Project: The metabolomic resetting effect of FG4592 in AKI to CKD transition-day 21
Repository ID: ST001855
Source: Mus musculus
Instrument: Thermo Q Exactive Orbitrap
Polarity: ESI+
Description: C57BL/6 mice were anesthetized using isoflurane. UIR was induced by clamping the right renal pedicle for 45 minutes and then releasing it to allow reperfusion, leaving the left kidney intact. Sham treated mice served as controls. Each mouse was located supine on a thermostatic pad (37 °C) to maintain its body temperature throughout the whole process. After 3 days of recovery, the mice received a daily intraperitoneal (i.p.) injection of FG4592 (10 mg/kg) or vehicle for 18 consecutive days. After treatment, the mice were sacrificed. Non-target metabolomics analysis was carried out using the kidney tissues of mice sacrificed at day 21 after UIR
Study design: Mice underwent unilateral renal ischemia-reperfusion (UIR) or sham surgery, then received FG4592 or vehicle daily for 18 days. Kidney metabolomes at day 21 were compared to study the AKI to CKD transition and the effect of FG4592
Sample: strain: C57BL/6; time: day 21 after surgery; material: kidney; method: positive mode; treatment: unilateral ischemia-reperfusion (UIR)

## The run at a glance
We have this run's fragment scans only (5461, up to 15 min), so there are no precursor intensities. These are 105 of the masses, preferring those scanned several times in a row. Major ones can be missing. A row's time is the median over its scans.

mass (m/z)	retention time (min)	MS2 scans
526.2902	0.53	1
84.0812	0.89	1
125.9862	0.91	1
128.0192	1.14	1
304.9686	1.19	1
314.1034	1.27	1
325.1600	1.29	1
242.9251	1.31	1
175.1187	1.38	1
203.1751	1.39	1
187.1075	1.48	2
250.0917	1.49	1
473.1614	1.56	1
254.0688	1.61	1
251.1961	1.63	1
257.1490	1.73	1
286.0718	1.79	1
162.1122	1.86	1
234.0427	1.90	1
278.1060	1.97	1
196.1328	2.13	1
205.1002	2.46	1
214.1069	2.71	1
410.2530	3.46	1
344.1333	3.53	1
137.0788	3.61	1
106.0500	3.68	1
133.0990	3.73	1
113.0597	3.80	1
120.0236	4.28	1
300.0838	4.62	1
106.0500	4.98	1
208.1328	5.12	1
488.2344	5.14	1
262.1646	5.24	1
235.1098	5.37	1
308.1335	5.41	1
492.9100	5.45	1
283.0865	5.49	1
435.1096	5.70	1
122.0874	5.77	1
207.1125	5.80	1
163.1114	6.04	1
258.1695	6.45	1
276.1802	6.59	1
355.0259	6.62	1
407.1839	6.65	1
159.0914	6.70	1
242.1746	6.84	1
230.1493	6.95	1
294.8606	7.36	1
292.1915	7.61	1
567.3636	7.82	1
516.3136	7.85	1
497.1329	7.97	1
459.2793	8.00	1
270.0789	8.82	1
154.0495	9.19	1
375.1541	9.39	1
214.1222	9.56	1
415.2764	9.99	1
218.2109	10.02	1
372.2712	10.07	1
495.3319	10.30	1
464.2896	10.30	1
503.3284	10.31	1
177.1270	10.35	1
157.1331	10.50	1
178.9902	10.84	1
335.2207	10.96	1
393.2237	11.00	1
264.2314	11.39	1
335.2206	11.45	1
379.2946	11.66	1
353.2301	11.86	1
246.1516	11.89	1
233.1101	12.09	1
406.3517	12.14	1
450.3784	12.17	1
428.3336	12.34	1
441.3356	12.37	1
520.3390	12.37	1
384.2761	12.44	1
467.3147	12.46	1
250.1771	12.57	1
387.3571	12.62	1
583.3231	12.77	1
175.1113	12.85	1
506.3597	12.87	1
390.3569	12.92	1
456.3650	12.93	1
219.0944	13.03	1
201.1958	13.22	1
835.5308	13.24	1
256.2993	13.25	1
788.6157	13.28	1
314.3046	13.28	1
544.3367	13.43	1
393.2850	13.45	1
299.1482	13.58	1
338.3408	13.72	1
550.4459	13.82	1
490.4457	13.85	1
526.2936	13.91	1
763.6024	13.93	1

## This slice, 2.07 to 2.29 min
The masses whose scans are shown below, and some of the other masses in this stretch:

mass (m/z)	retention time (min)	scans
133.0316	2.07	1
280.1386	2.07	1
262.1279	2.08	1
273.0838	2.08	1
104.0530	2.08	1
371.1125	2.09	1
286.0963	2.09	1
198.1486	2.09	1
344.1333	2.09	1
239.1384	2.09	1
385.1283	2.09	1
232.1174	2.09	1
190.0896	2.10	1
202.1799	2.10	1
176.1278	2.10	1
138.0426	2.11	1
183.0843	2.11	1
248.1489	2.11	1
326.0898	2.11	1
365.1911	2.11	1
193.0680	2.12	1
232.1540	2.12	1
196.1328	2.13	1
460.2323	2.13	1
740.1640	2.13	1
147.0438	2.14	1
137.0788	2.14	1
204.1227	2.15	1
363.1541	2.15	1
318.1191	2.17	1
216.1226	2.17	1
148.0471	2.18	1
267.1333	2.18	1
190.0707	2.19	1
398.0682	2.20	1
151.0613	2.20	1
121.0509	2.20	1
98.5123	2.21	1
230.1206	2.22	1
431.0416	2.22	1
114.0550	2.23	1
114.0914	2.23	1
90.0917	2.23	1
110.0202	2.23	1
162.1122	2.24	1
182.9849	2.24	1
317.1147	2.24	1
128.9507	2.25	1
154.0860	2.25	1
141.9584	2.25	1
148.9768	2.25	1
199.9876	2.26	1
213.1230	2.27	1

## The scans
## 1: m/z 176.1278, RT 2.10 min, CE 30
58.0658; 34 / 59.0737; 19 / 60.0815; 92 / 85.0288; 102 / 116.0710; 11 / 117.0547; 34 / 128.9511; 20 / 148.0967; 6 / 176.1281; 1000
Composition C8H18NO3+; not identified further.
Structure candidates for C8H18NO3 [M]+, most likely first:
  (3-carboxy-2-methoxypropyl)-trimethylazanium, COC(CC(=O)O)C[N+](C)(C)C, p=11%
  [(2R)-2-hydroxy-4-methoxy-4-oxobutyl]-trimethylazanium, COC(=O)CC(O)C[N+](C)(C)C, p=4%
  something else, p=85%
Assigned peaks:
  176.1281: C8H18NO3+ precursor
  148.0967: C6H14NO3+ loss of C2H4
  117.0547: C5H9O3+ loss of C3H9N
  116.0710: C5H10NO2+ loss of C3H8O
  85.0288: C4H5O2+
  60.0815: C3H10N+
  58.0658: C3H8N+

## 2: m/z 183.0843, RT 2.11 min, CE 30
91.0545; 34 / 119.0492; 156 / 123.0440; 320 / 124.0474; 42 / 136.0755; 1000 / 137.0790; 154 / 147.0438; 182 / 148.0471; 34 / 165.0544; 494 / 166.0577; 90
Likely Tyrosine, NC(Cc1ccc(O)cc1)C(=O)O (C9H11NO3, [M+H]+). Class: Carboxylic acids and derivatives. What was isolated is the M+1 isotope of that ion.

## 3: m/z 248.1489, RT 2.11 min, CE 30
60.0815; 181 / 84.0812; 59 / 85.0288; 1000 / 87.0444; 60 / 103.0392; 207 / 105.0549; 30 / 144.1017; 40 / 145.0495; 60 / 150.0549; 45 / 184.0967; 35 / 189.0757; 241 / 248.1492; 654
C11H21NO5, seen as [M+H]+: CAR 4:0;O. Class: acylcarnitine.
Assigned peaks:
  248.1492: C11H22NO5+ precursor
  189.0757: C8H13O5+ loss of C3H9N
  144.1017: C7H14NO2+
  103.0392: C4H7O3+
  85.0288: C4H5O2+
  60.0815: C3H10N+

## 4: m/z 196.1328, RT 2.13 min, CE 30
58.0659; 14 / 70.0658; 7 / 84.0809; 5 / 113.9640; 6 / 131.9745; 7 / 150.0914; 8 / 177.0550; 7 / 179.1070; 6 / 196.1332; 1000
Composition C11H18NO2+; not identified further.
Assigned peaks:
  196.1332: C11H18NO2+ precursor
  179.1070: C11H15O2+ loss of NH3
  150.0914: C9H12NO+ loss of C2H6O
  84.0809: C5H10N+
  70.0658: C4H8N+
  58.0659: C3H8N+

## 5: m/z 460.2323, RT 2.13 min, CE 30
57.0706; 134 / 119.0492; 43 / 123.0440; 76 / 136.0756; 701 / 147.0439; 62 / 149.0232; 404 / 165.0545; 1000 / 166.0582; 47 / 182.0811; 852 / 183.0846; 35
Formula only (level 4): ion C25H34NO7+; adduct uncertain.
Assigned peaks:
  182.0811: C9H12NO3+
  165.0545: C9H9O3+
  149.0232: C8H5O3+
  147.0439: C9H7O2+
  136.0756: C8H10NO+
  123.0440: C7H7O2+
  119.0492: C8H7O+
  57.0706: C4H9+

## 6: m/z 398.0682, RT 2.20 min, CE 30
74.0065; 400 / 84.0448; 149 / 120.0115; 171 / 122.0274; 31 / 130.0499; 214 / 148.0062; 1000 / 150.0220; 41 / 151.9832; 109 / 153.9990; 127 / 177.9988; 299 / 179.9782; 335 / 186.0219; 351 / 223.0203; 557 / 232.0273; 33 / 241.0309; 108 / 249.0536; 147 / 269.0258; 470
Ion C12H20N3O8S2+, likely [M+H]+ of C12H19N3O8S2; structure open. Class: Carboxylic acids and derivatives.
Structure candidates for C12H19N3O8S2 [M+H]+, most likely first:
  NC(CCC(=O)NC(CSSCC(NC=O)C(=O)O)C(=O)O)C(=O)O (in silico), p=15%
  something else, p=85%
Assigned peaks:
  269.0258: C7H13N2O5S2+
  249.0536: C8H13N2O5S+
  241.0309: C6H13N2O4S2+
  186.0219: C7H8NO3S+
  150.0220: C4H8NO3S+
  148.0062: C4H6NO3S+
  130.0499: C5H8NO3+
  120.0115: C3H6NO2S+
  84.0448: C4H6NO+
  74.0065: C2H4NS+

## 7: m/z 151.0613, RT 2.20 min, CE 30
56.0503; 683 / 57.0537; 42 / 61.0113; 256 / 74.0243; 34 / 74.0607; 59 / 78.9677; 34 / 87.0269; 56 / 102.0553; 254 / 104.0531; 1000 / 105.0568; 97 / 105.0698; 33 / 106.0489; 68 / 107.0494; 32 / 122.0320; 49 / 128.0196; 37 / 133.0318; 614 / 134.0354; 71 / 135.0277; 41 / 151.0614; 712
Tentative composition C6H7N4O+. Much of the strong signal is not assigned to this ion.

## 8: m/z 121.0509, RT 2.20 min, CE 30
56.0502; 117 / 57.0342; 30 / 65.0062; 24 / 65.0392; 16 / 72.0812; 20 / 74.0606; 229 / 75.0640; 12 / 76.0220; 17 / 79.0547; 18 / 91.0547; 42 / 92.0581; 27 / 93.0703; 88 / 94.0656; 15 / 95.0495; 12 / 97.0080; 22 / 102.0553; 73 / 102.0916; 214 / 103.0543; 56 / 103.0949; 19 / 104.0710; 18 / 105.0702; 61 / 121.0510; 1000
Low-mass fragments fit 91.0547 C7H7+, 79.0547 C6H7+. Commonly read as 91.0547 (benzyl or tropylium), though other structures fit. The spectrum may be mixed.

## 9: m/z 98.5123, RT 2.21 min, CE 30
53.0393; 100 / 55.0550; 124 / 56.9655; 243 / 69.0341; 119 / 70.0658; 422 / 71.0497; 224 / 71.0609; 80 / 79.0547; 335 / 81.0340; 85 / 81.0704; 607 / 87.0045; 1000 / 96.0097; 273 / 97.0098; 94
Not annotated. The spectrum may be mixed.

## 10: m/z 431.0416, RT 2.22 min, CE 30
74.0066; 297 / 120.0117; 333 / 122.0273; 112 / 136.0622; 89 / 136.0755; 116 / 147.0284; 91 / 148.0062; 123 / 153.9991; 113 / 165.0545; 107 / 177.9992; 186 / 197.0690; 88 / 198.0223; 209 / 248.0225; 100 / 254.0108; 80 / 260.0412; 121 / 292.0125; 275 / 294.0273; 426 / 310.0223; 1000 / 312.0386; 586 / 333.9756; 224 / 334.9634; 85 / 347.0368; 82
Low-mass fragments fit 136.0755 C8H10NO+, 136.0622 C5H6N5+.

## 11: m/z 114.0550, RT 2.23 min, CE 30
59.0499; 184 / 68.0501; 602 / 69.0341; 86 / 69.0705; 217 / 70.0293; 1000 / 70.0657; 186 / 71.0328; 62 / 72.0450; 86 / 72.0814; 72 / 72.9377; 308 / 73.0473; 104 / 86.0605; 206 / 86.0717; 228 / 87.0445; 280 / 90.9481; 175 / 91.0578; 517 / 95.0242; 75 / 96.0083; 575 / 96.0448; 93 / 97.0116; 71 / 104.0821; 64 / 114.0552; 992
Ion C5H8NO2+, likely [M+H]+ of C5H7NO2; structure open. The spectrum may be mixed.
Assigned peaks:
  114.0552: C5H8NO2+ precursor
  96.0448: C5H6NO+ loss of H2O
  87.0445: C4H7O2+ loss of HCN
  86.0605: C4H8NO+ loss of CO
  72.0450: C3H6NO+ loss of C2H2O
  70.0657: C4H8N+ loss of CO2
  70.0293: C3H4NO+ loss of C2H4O
  69.0341: C4H5O+ loss of CH3NO
  68.0501: C4H6N+ loss of CH2O2
  59.0499: C3H7O+ loss of C2HNO

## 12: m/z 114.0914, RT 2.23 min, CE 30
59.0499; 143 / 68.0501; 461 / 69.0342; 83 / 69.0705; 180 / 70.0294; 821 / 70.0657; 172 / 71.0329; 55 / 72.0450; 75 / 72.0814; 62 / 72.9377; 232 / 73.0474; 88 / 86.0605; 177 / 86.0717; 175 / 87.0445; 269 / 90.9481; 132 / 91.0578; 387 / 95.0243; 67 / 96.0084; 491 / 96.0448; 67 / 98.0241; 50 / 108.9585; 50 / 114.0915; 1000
Ion C6H12NO+, likely [M+H]+ of C6H11NO; structure open. The spectrum may be mixed.
Structure candidates for C6H11NO [M+H]+, most likely first:
  Caprolactam, OC1=NCCCCC1, p=36%
  2-hydroxyhexanenitrile, CCCCC(O)C#N, p=4%
  something else, p=60%
Assigned peaks:
  114.0915: C6H12NO+ precursor
  86.0605: C4H8NO+ loss of C2H4
  72.0814: C4H10N+ loss of C2H2O
  72.0450: C3H6NO+ loss of C3H6
  70.0657: C4H8N+ loss of C2H4O
  70.0294: C3H4NO+ loss of C3H8
  69.0705: C5H9+ loss of CH3NO
  69.0342: C4H5O+ loss of C2H7N
  68.0501: C4H6N+ loss of C2H6O
  59.0499: C3H7O+ loss of C3H5N

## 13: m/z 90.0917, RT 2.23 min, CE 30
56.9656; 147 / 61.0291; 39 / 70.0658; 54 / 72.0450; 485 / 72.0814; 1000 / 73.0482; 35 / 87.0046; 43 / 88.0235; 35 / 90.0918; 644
Losses from the precursor: H2O to 72.0814. Low-mass fragments fit 72.0814 C4H10N+. The spectrum may be mixed.

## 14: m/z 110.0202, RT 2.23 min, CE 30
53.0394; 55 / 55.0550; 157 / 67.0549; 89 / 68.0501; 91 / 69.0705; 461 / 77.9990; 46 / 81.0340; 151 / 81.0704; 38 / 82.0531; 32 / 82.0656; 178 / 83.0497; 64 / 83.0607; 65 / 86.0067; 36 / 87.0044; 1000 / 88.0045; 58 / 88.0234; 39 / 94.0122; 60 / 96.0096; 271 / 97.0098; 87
Unknown.

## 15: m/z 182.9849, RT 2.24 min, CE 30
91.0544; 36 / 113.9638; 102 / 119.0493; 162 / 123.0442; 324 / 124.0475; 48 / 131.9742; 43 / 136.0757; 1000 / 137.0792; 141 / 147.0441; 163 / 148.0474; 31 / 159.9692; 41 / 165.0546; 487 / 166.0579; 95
Likely iron adduct ion: FeC5H7N2O2+. This scan alone may not settle the call. The spectrum may be mixed.

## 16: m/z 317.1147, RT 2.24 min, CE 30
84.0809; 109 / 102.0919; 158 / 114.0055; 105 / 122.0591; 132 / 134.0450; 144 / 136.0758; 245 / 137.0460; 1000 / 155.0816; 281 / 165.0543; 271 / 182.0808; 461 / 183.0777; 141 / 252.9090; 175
Low-mass fragments fit 155.0816 C7H11N2O2+, 137.0460 C5H5N4O+, 136.0758 C8H10NO+, 102.0919 C5H12NO+, 84.0809 C5H10N+. Commonly read as 136.0758 (tyrosine immonium), though other structures fit.

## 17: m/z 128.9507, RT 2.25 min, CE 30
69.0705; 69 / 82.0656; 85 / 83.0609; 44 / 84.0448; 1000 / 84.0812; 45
Unassigned. The spectrum may be mixed.

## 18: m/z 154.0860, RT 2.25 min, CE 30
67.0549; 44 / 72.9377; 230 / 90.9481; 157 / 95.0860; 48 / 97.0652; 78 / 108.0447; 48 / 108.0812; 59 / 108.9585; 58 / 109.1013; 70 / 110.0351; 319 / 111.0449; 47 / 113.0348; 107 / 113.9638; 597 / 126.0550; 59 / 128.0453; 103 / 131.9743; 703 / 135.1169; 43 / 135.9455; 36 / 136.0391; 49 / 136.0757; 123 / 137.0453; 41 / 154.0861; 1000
Tentative composition C8H12NO2+. The spectrum may be mixed.

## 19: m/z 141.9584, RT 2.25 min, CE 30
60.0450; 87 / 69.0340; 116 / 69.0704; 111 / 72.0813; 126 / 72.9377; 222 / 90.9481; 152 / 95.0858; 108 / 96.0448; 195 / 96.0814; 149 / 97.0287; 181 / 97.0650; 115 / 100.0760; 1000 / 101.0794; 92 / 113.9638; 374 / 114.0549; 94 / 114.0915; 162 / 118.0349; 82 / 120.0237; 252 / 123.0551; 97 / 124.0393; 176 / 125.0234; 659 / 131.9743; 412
Losses from the precursor: CO to 113.9638. The spectrum may be mixed.

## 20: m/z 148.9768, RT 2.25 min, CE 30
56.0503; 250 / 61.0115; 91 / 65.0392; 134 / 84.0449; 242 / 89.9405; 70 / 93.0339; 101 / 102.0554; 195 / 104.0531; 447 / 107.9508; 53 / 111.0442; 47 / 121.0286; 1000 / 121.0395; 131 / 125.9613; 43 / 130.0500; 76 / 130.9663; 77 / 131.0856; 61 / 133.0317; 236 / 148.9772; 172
No confident match or formula. The spectrum may be mixed.

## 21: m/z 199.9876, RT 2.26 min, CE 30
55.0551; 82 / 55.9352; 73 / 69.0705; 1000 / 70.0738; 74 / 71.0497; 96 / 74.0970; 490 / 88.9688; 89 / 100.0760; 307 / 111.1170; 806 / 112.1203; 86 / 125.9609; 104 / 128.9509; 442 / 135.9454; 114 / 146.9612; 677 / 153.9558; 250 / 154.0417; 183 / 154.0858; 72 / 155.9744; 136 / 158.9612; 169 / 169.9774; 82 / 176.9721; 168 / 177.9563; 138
Likely iron adduct ion: FeC5H8N2O3+. The spectrum may be mixed.

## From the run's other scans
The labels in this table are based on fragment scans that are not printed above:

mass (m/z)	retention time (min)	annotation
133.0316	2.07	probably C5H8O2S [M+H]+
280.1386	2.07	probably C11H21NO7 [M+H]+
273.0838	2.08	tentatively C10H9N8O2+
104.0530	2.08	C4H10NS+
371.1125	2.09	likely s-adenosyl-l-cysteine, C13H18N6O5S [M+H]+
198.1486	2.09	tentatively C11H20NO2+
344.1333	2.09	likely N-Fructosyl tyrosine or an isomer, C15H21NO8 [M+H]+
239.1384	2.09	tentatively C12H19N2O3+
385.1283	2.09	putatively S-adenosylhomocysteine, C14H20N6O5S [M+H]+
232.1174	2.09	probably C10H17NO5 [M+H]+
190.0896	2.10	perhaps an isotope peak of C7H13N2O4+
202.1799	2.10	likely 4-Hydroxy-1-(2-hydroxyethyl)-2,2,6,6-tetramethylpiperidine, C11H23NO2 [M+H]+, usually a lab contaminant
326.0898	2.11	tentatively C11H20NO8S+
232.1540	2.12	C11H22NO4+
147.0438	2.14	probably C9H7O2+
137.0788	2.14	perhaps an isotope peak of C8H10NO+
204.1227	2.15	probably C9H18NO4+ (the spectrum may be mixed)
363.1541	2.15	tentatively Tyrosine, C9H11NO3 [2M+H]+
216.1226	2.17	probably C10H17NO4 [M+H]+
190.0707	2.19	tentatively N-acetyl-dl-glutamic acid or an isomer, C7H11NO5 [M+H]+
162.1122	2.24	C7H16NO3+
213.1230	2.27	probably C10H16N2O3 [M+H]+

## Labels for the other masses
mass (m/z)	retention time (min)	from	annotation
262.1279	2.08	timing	probably [M+H-H2O]+ of the molecule that gives 280.1386 (C11H21NO7)
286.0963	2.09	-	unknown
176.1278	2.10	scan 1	C8H18NO3+
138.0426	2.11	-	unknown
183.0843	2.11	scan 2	perhaps an isotope peak of C9H12NO3+
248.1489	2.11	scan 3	putatively CAR 4:0;O, C11H21NO5 [M+H]+
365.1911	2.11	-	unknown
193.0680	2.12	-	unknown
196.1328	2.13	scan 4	C11H18NO2+
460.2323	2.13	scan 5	C25H34NO7+
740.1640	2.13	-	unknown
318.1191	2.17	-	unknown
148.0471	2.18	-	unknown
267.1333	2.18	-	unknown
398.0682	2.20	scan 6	probably C12H19N3O8S2 [M+H]+
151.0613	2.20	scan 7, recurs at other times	tentatively C6H7N4O+ (the spectrum may be mixed) (perhaps background, or a peak's tail)
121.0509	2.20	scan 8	unknown
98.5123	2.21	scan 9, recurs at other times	unknown (perhaps background, or a peak's tail)
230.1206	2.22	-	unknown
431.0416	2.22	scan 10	unknown
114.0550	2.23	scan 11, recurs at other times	probably C5H7NO2 [M+H]+ (the spectrum may be mixed) (perhaps background, or a peak's tail)
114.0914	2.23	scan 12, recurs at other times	probably C6H11NO [M+H]+ (the spectrum may be mixed) (perhaps background, or a peak's tail)
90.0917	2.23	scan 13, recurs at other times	unknown (perhaps background, or a peak's tail)
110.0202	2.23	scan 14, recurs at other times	unknown (perhaps background, or a peak's tail)
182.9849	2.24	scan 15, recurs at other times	probably an iron adduct ion (perhaps background, or a peak's tail)
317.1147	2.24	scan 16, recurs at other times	unknown (perhaps background, or a peak's tail)
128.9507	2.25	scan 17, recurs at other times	unknown (perhaps background, or a peak's tail)
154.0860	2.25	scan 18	tentatively C8H12NO2+ (the spectrum may be mixed)
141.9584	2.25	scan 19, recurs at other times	unknown (perhaps background, or a peak's tail)
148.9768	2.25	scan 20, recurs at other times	unknown (perhaps background, or a peak's tail)
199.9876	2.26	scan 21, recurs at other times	probably an iron adduct ion (perhaps background, or a peak's tail)

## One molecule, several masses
- At 2.07 min, 2 masses probably come from one molecule, C11H21NO7: 280.1386 [M+H]+ and 262.1279 [M+H-H2O]+.